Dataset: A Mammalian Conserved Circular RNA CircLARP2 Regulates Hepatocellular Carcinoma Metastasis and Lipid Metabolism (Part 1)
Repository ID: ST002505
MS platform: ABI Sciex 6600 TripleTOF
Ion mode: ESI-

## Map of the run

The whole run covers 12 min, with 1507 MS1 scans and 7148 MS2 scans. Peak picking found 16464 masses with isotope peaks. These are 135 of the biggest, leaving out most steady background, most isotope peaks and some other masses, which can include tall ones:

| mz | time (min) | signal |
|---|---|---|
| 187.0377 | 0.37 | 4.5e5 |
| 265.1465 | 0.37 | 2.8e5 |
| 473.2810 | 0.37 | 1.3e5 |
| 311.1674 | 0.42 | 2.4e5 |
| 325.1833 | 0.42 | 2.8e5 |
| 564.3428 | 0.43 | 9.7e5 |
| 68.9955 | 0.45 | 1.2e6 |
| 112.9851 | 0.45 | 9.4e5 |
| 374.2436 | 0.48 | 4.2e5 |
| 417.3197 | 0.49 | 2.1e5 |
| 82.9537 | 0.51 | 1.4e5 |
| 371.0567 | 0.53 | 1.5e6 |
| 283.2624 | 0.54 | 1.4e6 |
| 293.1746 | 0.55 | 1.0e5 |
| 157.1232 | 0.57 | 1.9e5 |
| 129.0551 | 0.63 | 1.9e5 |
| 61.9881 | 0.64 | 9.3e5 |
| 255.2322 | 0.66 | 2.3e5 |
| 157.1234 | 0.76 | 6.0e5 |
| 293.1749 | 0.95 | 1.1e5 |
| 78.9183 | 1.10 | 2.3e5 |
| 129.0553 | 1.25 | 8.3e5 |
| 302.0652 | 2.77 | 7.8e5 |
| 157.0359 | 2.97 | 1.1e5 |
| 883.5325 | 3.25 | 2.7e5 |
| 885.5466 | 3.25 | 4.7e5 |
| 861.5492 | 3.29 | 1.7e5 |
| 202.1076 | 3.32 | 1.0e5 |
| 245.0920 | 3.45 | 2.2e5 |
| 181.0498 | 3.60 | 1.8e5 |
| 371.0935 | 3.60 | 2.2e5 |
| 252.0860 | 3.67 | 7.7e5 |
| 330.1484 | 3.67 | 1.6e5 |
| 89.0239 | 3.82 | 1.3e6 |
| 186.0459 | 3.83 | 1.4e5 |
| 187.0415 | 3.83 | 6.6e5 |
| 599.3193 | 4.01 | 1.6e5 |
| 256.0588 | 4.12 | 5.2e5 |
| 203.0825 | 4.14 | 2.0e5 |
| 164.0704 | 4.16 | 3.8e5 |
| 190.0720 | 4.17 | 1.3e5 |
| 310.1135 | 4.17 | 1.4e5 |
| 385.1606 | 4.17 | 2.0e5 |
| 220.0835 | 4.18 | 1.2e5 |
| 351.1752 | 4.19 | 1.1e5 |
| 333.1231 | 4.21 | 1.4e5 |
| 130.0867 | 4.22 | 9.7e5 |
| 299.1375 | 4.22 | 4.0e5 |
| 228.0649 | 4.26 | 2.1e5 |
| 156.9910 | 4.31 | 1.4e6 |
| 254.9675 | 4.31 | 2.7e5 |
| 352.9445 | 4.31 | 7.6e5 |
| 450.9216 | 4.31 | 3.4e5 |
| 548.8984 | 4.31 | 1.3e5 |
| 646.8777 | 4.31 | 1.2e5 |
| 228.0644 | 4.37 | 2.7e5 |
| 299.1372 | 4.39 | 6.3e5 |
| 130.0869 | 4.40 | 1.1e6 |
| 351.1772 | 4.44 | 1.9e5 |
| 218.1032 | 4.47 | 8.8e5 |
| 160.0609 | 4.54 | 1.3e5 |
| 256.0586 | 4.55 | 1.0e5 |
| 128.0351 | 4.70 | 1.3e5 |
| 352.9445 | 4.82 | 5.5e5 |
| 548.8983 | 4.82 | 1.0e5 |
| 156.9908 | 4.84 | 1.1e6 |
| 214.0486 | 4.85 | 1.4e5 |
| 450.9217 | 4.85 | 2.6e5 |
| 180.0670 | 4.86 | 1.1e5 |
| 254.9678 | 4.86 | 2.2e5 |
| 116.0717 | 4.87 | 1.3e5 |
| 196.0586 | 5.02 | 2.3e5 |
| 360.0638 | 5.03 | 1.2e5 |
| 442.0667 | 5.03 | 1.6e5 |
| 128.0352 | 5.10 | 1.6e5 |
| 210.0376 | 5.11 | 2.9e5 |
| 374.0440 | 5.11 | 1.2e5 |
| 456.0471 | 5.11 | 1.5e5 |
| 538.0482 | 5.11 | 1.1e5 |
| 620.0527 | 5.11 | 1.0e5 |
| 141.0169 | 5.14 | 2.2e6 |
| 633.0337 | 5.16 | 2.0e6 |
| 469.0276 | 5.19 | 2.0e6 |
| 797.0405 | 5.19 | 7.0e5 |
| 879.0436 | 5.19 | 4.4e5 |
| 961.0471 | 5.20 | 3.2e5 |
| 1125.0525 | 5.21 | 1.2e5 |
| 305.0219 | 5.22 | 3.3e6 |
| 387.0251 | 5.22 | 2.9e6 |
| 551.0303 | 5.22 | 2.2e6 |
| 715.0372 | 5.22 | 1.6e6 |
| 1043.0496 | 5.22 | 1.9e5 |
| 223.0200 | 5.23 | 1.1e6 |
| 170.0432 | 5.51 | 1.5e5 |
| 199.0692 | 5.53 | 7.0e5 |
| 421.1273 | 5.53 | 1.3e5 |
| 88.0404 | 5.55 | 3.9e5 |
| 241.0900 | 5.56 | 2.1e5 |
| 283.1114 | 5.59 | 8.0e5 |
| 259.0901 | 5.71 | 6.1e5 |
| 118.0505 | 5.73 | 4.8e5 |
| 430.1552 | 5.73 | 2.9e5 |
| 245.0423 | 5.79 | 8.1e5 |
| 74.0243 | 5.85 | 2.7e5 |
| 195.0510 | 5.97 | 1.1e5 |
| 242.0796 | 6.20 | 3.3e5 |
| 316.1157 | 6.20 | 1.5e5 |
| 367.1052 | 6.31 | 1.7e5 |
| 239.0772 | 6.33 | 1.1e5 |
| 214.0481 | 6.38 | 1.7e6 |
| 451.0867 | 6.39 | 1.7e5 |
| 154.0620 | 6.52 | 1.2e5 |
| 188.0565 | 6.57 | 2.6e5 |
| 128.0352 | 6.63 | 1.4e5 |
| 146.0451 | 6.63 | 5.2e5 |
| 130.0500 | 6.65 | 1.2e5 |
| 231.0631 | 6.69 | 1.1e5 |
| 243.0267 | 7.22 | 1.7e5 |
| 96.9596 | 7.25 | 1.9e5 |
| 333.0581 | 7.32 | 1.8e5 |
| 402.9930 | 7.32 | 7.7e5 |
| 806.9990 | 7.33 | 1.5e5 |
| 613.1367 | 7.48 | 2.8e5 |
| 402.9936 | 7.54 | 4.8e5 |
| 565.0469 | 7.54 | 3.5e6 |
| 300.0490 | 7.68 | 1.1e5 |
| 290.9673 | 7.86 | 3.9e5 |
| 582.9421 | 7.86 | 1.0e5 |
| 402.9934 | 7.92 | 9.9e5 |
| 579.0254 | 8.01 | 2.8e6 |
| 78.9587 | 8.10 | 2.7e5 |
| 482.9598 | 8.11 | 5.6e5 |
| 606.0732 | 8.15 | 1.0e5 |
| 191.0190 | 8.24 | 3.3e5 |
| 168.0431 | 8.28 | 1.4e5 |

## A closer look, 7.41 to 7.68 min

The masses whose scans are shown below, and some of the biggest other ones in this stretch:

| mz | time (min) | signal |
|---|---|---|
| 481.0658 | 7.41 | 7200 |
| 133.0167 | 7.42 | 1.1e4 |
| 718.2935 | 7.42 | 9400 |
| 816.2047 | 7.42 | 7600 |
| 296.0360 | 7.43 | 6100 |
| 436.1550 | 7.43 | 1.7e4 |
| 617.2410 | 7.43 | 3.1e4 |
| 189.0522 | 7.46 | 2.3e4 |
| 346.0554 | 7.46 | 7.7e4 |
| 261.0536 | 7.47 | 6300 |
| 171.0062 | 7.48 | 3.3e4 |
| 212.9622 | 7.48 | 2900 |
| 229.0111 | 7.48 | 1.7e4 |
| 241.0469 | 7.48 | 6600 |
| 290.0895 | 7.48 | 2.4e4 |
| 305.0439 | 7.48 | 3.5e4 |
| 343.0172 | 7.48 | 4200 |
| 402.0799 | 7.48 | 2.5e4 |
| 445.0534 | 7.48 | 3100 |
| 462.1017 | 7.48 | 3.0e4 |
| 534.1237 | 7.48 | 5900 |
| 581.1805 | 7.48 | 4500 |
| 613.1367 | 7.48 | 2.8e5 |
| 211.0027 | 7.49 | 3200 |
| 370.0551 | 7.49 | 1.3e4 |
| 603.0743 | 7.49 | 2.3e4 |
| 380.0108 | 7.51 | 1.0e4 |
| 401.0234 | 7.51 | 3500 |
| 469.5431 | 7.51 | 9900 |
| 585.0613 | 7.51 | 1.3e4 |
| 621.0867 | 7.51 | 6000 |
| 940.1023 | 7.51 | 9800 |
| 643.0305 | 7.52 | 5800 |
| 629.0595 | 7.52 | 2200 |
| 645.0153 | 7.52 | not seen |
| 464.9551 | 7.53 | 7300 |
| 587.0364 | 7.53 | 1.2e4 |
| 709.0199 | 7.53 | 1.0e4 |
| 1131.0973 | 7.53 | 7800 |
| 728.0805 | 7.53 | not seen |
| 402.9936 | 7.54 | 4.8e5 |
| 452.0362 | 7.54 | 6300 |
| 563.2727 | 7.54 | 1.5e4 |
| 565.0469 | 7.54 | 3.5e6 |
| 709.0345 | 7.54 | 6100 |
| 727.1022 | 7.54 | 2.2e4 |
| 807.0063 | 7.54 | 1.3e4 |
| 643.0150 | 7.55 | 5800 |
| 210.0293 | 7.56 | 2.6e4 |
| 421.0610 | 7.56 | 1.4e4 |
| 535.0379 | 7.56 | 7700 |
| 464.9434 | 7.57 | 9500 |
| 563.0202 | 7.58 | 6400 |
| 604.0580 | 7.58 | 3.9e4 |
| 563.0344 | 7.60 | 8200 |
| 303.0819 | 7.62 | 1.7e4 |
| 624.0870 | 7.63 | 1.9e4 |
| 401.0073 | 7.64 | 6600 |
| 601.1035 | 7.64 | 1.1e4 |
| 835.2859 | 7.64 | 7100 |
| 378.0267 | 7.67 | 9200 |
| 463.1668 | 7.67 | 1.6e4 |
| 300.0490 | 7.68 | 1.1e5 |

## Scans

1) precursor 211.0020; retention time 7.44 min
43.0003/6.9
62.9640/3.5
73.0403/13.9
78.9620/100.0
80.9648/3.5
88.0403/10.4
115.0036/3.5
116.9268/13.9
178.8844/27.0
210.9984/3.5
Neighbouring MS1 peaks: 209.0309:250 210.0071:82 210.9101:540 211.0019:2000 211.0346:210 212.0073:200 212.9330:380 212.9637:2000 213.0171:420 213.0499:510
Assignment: Reads as inorganic or metal-containing ion.

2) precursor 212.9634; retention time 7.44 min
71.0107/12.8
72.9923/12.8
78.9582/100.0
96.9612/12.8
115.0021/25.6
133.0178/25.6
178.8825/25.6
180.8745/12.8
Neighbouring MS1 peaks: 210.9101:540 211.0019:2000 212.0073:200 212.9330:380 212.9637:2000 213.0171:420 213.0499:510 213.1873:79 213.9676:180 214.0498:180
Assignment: Reads as inorganic or metal-containing ion. A better scan would help confirm this.

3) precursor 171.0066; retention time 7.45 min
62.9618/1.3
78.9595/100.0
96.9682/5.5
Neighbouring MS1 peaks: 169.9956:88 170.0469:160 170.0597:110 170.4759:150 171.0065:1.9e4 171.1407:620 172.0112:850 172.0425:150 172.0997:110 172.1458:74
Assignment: Ion formula probably C3H8O6P-. Possibly formed in the source.
Peaks:
96.9682 H2O4P- (C3H6O2 lost)
78.9595 O3P- (C3H8O3 lost)

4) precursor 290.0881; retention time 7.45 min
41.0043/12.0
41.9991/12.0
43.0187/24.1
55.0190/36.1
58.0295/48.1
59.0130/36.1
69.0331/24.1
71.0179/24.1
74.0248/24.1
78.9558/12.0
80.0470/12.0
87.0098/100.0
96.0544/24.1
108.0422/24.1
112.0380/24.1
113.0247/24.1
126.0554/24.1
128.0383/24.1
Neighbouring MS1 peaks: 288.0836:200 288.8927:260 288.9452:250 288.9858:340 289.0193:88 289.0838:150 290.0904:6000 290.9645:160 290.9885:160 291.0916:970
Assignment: Ion formula C11H16NO8-; adduct and structure open.
Peaks:
126.0554 C6H8NO2-
113.0247 C5H5O3-
87.0098 C3H3O3-
74.0248 C2H4NO2-
69.0331 C4H5O-
59.0130 C2H3O2-
58.0295 C2H4NO-
55.0190 C3H3O-
43.0187 C2H3O-
41.9991 CNO-
41.0043 C2HO-
Possible structures for C11H17NO8 [M-H]- (probability):
5-N-Acetyl-2-deoxy-2,3-didehydro-neuraminic acid, CC(=O)NC1C(O)C=C(C(=O)O)OC1C(O)C(O)CO (0.33)
C=C(OC1C(O)C(CO)OC(O)C1NC(C)=O)C(=O)O (0.14)
N-acetyl-2,7-anhydro-alpha-neuraminic acid, CC(=O)NC1C(O)CC2(C(=O)O)OC(C(O)CO)C1O2 (0.12)
CC(=O)NC1C=C(C(=O)O)OC(C(O)C(O)CO)C1O (0.10)
something else (0.31)

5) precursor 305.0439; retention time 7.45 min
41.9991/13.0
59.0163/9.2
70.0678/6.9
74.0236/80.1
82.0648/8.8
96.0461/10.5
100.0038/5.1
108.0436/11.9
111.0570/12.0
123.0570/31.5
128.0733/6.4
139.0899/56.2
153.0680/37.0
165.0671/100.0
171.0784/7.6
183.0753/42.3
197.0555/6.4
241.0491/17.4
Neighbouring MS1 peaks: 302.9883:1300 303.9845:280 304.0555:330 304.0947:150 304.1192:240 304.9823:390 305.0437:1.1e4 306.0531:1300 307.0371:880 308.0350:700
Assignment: Ion formula probably C10H13N2O7S-.
Peaks:
197.0555 C8H9N2O4-
171.0784 C7H11N2O3-
165.0671 C8H9N2O2-
153.0680 C7H9N2O2-
128.0733 C6H10NO2-
123.0570 C6H7N2O-
111.0570 C5H7N2O-
108.0436 C6H6NO-
100.0038 C3H2NO3-
96.0461 C5H6NO-
82.0648 C5H8N-
74.0236 C2H4NO2-
70.0678 C4H8N-
41.9991 CNO-

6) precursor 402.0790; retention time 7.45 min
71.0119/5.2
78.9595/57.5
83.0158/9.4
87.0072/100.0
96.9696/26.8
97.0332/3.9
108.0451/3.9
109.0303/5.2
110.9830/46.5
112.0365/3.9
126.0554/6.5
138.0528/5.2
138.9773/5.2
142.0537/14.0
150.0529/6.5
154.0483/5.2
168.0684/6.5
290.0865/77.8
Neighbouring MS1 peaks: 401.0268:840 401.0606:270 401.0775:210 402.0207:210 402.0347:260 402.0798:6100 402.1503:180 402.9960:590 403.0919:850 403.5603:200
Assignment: Ion formula probably C12H21NO12P-.
Peaks:
290.0865 C11H16NO8-
126.0554 C6H8NO2-
109.0303 C6H5O2-
96.9696 H2O4P-
87.0072 C3H3O3-
78.9595 O3P-

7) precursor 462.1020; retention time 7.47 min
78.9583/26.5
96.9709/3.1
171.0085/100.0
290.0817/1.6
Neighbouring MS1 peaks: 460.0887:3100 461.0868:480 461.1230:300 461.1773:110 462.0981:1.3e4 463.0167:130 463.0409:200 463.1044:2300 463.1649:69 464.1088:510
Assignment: Ion C14H25NO14P-, likely [M-H]- of C14H26NO14P; structure open.
Peaks:
78.9583 O3P-
Possible structures for C14H26NO14P [M-H]- (probability):
CC(=O)NC1C(O)CC(OP(=O)(O)OCC(O)CO)(C(=O)O)OC1C(O)C(O)CO (in silico) (0.17)
something else (0.83)

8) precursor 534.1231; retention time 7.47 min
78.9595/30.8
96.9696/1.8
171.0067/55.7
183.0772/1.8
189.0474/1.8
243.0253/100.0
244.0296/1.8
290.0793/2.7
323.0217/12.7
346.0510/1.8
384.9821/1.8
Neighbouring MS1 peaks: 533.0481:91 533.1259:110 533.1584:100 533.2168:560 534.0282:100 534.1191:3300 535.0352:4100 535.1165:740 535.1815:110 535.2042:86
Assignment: [M-H]- of C17H30NO16P; a weak lead is COC1OC(COP(=O)(O)OC2(C(=O)O)CC(O)C(NC(C)=O)C(C(O)C(O)CO)O2)C(O)C1O or something close to it.
Peaks:
243.0253 C6H12O8P-
171.0067 C3H8O6P-
78.9595 O3P-
Possible structures for C17H30NO16P [M-H]- (probability):
COC1OC(COP(=O)(O)OC2(C(=O)O)CC(O)C(NC(C)=O)C(C(O)C(O)CO)O2)C(O)C1O (0.41)
something else (0.59)

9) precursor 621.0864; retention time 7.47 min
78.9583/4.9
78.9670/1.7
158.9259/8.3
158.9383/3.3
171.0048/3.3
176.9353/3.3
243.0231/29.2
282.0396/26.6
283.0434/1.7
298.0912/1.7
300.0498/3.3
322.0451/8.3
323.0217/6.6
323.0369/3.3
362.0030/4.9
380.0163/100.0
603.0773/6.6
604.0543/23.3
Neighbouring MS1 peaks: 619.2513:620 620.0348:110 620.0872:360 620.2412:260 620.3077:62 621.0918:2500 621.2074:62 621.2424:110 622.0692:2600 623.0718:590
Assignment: Ion formula probably C17H27N4O17P2-.
Peaks:
604.0543 C17H24N3O17P2- (NH3 lost)
603.0773 C17H25N4O16P2- (H2O lost)
78.9583 O3P-

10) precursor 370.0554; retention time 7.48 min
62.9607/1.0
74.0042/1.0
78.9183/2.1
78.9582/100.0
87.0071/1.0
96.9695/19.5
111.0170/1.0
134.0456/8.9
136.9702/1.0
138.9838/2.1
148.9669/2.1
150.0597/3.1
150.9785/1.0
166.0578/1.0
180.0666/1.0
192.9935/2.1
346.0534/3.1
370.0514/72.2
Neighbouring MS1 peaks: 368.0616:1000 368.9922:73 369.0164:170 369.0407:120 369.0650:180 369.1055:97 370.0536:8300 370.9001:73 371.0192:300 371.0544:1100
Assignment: Tentative formulas, best first: C11H17NO11P- 0.13.

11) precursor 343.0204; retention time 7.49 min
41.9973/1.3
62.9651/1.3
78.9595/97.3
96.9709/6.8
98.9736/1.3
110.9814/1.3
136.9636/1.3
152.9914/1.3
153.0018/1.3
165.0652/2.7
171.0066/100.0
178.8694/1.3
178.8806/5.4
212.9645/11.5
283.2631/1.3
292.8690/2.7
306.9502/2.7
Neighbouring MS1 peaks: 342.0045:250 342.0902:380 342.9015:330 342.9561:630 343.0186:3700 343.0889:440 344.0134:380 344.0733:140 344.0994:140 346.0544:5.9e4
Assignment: Ion formula probably C6H17O12P2-.
Peaks:
171.0066 C3H8O6P-
96.9709 H2O4P-
78.9595 O3P-

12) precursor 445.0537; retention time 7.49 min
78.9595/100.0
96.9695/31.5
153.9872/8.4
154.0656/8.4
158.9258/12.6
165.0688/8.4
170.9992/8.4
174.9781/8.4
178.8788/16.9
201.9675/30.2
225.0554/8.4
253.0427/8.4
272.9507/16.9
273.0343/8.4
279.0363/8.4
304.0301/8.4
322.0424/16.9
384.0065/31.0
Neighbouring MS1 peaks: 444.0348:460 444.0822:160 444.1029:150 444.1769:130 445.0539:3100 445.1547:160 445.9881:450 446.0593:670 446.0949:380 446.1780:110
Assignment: Likely Cdp-ethanolamine, NCCOP(=O)(O)OP(=O)(O)OCC1OC(n2ccc(N)nc2=O)C(O)C1O (C11H20N4O11P2, [M-H]-). Class: Pyrimidine nucleotides.
Peaks:
165.0688 C6H14O3P-
96.9695 H2O4P- dihydrogen phosphate
78.9595 O3P- metaphosphate
Possible structures for C11H20N4O11P2 [M-H]- (probability):
Cdp-ethanolamine, NCCOP(=O)(O)OP(=O)(O)OCC1OC(n2ccc(N)nc2=O)C(O)C1O (0.74)
something else (0.26)

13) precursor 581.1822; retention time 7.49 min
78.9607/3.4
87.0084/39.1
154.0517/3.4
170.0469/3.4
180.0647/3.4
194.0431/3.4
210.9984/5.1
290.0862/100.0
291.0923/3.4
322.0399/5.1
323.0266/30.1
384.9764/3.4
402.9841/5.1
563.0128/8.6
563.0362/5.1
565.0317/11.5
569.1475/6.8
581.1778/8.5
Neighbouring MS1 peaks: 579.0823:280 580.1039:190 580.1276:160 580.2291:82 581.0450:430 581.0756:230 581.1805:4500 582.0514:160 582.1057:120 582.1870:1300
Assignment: Ion formula probably C22H33N2O16-.
Peaks:
581.1778 C22H33N2O16- precursor
323.0266 C10H11O12-
322.0399 C10H12NO11-
290.0862 C11H16NO8-
87.0084 C3H3O3-

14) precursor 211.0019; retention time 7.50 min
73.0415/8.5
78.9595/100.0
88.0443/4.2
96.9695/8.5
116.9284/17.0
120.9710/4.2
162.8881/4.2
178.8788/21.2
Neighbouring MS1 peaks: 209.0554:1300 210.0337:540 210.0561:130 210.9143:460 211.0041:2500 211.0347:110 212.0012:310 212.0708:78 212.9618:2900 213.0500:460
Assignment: Reads as inorganic or metal-containing ion.

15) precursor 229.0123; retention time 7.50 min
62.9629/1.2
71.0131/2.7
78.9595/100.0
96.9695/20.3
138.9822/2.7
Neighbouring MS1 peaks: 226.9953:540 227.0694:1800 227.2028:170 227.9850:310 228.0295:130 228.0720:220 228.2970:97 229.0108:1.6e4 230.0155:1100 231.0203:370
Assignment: [M-H]- of C5H11O8P; best candidate, uncertain: Ribose-5-phosphate, O=CC(O)C(O)C(O)COP(=O)(O)O.
Peaks:
96.9695 H2O4P-
78.9595 O3P-
Possible structures for C5H11O8P [M-H]- (probability):
Ribose-5-phosphate, O=CC(O)C(O)C(O)COP(=O)(O)O (0.54)
Ribose 5-phosphate, O=P(O)(O)OCC1OC(O)C(O)C1O (0.08)
ribose 1-phosphate, O=P(O)(O)OC1OC(CO)C(O)C1O (0.06)
something else (0.32)

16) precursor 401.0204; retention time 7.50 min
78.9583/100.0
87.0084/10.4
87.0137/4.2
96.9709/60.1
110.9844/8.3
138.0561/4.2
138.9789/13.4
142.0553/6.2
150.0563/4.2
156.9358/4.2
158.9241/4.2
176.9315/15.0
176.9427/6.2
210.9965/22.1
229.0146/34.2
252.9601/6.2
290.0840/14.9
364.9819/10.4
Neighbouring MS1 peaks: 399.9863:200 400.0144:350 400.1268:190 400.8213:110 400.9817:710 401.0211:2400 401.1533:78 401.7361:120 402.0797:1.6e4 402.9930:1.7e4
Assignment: Reads as inorganic or metal-containing ion.

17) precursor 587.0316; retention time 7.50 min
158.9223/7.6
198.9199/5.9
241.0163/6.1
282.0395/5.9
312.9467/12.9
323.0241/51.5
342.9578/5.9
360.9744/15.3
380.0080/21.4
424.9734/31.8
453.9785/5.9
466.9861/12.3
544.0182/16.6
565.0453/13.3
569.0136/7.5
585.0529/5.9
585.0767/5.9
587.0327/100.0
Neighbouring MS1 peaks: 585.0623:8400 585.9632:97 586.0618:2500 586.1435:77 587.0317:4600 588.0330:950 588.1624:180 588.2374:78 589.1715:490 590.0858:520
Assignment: [M+Na-2H]- of C15H24N2O17P2; probably Uridine diphosphate glucose, O=c1nc(O)ccn1C1OC(COP(=O)(O)OP(=O)(O)OC2OC(CO)C(O)C(O)C2O)C(O)C1O or a near isomer. Another ion of the same compound would help confirm this.
Peaks:
587.0327 C15H22N2NaO17P2- precursor
569.0136 C15H20N2NaO16P2- (H2O lost)
544.0182 C14H21NNaO16P2- (HNCO lost)
198.9199 C2HO7P2-

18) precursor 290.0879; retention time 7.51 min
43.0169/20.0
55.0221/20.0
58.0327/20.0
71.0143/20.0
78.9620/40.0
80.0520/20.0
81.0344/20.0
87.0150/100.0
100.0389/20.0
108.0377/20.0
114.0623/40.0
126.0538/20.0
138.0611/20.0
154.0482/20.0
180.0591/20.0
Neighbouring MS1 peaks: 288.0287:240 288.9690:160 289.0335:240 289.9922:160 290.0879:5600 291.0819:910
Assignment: Ion formula probably C11H16NO8-. Some main peaks are unassigned, so the spectrum may be mixed.

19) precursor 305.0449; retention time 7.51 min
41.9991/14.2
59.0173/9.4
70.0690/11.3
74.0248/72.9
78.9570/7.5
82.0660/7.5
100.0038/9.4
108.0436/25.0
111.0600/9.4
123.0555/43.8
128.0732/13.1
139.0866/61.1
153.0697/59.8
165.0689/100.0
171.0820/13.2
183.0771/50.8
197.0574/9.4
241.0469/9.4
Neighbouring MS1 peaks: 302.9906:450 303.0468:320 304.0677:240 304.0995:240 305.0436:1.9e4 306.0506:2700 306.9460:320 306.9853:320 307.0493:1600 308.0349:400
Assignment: Ion formula probably C10H13N2O7S-.
Peaks:
241.0469 C9H9N2O6- (CH4OS lost)
197.0574 C8H9N2O4-
183.0771 C8H11N2O3-
139.0866 C7H11N2O-
128.0732 C6H10NO2-
123.0555 C6H7N2O-
100.0038 C3H2NO3-
82.0660 C5H8N-
74.0248 C2H4NO2-
41.9991 CNO-

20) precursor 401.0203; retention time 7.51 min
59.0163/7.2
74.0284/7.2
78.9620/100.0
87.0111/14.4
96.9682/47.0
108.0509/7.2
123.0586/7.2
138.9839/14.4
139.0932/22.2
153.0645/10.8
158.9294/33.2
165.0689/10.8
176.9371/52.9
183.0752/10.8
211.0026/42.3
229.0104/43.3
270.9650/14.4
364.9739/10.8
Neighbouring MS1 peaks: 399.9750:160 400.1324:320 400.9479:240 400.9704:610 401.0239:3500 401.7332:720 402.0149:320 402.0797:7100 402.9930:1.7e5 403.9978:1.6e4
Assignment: Ion formula probably C10H15N2O11P2-. A better scan would help confirm this.
Peaks:
96.9682 H2O4P-

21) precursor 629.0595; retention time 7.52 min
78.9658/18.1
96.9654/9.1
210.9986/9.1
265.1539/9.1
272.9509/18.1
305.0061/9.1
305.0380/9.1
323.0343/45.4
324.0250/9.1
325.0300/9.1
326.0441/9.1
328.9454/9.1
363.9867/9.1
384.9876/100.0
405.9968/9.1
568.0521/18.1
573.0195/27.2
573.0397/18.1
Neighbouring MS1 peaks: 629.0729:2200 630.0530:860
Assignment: Ion formula probably C18H23N4O17P2-. A better scan would help confirm this.
Peaks:
573.0195 C16H19N2O17P2- (C2H4N2 lost)
Possible structures for C18H24N4O17P2 [M-H]- (probability):
O=c1ccn(C2OC(COP(=O)(O)OP(=O)(O)OCC3OC(n4ccc(=O)[nH]c4=O)C(O)C3O)C(O)C2O)c(=O)[nH]1 (0.24)
O=c1ccn(C2OC(COP(=O)(O)OC3C(O)C(CO)OC3n3ccc(=O)[nH]c3=O)C(OP(=O)(O)O)C2O)c(=O)[nH]1 (0.03)
something else (0.73)

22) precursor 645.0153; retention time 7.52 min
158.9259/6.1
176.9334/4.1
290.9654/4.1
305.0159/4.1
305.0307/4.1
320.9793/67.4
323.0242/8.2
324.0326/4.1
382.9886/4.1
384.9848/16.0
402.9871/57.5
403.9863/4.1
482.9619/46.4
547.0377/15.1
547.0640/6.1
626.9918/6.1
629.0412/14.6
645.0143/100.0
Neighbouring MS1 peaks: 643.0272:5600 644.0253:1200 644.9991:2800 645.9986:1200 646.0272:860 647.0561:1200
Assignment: Ion C15H24N2O20P3-, likely [M-H]- of C15H25N2O20P3; structure open.
Peaks:
645.0143 C15H24N2O20P3- precursor
547.0377 C15H21N2O16P2- (H3PO4 lost)
482.9619 C9H14N2O15P3-
Possible structures for C15H25N2O20P3 [M-H]- (probability):
O=c1ccn(C2OC(COP(=O)(O)OP(=O)(O)OP(=O)(O)OC3OC(CO)C(O)C(O)C3O)C(O)C2O)c(=O)[nH]1 (0.38)
O=c1ccn(C2OC(CO)C(OC3OC(CO)C(OP(=O)(O)O)C(OP(=O)(O)O)C3O)C2OP(=O)(O)O)c(=O)[nH]1 (0.10)
O=c1ccn(C2OC(COP(=O)(O)OP(=O)(O)OC3(COP(=O)(O)O)OCC(O)C(O)C3O)C(O)C2O)c(=O)[nH]1 (in silico) (0.03)
something else (0.49)

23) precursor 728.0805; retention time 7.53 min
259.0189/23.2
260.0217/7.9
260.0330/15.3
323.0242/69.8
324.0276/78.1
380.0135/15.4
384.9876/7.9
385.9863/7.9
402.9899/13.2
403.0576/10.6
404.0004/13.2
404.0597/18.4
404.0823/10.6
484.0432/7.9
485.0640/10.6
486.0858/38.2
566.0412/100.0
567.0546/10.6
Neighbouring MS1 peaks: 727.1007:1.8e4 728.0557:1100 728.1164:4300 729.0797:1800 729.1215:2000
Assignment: Tentative formulas, best first: C24H26NO25- 0.11.

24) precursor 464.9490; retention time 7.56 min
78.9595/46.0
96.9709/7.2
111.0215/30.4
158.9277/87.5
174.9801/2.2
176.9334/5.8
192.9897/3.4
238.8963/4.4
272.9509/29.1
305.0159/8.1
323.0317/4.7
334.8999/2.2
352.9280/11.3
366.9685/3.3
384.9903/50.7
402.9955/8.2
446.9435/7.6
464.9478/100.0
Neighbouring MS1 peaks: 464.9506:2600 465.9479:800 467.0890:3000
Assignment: Reads as inorganic or metal-containing ion.

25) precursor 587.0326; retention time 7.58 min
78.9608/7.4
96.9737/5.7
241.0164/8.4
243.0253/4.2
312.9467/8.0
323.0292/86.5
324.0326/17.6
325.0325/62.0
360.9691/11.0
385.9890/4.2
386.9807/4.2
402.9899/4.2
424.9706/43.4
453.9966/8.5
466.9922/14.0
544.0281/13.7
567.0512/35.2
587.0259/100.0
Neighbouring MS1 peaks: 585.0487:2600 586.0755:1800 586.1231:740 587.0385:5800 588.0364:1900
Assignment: [M+Na-2H]- of C15H24N2O17P2; probably Uridine diphosphate glucose, O=c1nc(O)ccn1C1OC(COP(=O)(O)OP(=O)(O)OC2OC(CO)C(O)C(O)C2O)C(O)C1O or a near isomer. Class: Pyrimidine nucleotides. Another ion of the same compound would help confirm this.
Peaks:
587.0259 C15H22N2NaO17P2- precursor
544.0281 C14H21NNaO16P2- (HNCO lost)

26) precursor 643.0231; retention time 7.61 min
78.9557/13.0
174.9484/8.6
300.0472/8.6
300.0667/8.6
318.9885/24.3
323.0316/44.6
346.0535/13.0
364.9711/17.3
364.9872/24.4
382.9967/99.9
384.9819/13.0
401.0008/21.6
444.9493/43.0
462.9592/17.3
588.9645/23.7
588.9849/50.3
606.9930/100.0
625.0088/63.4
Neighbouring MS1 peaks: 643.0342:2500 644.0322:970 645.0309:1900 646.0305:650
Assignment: Mass differences fit H2O to 625.0088, C6H12O6 to 462.9592.

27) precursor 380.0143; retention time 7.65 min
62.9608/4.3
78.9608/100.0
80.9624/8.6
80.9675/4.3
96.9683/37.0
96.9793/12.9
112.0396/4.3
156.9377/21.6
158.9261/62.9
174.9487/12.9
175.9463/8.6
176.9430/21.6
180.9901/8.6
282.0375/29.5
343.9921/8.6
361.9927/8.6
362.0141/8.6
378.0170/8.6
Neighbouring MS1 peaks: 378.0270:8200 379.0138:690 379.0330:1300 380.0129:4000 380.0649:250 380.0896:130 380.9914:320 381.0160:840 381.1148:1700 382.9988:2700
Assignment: Ion formula C8H16NO12P2-; adduct and structure open. A better scan would help confirm this. Some main peaks are unassigned, so the spectrum may be mixed.

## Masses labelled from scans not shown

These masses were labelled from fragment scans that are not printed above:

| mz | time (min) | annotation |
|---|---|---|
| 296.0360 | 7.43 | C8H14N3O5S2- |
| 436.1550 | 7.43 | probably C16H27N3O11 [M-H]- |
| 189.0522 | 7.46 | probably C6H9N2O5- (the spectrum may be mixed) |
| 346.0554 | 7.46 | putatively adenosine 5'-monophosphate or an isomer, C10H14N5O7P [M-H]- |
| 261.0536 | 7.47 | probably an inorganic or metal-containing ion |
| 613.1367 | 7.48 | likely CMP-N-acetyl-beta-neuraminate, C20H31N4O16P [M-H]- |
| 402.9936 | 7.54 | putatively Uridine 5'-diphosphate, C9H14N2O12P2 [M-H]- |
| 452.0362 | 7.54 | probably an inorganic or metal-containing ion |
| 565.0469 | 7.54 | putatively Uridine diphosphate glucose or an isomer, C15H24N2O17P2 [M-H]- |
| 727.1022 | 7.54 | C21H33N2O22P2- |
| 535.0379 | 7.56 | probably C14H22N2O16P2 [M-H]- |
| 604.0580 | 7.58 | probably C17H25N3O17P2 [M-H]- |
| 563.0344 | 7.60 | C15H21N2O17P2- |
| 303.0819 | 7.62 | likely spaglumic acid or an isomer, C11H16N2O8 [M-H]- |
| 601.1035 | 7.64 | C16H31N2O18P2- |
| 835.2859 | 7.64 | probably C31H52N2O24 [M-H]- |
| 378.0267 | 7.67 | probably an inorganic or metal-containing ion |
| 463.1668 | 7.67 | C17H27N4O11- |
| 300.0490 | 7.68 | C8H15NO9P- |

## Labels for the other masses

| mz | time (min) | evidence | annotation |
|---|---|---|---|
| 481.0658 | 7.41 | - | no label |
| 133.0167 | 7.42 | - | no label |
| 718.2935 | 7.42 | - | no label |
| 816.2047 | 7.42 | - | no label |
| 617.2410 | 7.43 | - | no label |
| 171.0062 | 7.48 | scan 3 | tentatively C3H8O6P- |
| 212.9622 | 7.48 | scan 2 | probably an inorganic or metal-containing ion |
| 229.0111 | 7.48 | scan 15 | tentatively Ribose-5-phosphate, C5H11O8P [M-H]- |
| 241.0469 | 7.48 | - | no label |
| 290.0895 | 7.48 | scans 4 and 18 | C11H16NO8- |
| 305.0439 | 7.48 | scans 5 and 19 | tentatively C10H13N2O7S- |
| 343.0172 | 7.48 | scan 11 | tentatively C6H17O12P2- |
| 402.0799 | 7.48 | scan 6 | tentatively C12H21NO12P- |
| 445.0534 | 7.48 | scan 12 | likely Cdp-ethanolamine, C11H20N4O11P2 [M-H]- |
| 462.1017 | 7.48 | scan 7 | probably C14H26NO14P [M-H]- |
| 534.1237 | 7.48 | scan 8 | tentatively COC1OC(COP(=O)(O)OC2(C(=O)O)CC(O)C(NC(C)=O)C(C(O)C(O)CO)O2)C(O)C1O or an isomer, C17H30NO16P [M-H]- |
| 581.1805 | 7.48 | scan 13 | tentatively C22H33N2O16- |
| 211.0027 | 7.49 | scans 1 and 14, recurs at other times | probably an inorganic or metal-containing ion (perhaps background, or a peak's tail) |
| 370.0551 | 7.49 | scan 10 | no label |
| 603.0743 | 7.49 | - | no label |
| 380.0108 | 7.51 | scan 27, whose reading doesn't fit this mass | no label |
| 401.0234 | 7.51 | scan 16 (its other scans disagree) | probably an inorganic or metal-containing ion |
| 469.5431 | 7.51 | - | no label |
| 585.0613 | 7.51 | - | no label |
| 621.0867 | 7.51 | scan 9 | tentatively C17H27N4O17P2- |
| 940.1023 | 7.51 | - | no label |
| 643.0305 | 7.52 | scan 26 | no label |
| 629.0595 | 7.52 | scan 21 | tentatively C18H23N4O17P2- |
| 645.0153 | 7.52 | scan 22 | probably C15H25N2O20P3 [M-H]- (not in the survey scan, so doubtful) |
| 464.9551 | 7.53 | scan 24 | probably an inorganic or metal-containing ion |
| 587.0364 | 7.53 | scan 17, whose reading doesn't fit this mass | no label |
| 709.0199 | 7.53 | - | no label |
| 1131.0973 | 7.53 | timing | probably [2M-H]- of the molecule that gives 565.0469 (putatively Uridine diphosphate glucose or an isomer) |
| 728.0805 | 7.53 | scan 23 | no label |
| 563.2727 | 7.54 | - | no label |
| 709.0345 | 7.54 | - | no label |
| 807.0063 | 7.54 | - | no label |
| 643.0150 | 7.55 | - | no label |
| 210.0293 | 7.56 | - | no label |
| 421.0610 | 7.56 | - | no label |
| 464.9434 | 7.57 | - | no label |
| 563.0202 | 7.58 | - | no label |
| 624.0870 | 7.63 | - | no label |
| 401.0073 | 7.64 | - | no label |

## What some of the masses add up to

- At 7.54 min, 2 masses probably come from one molecule, putatively Uridine diphosphate glucose or an isomer (C15H24N2O17P2): 565.0469 [M-H]- and 1131.0973 [2M-H]-.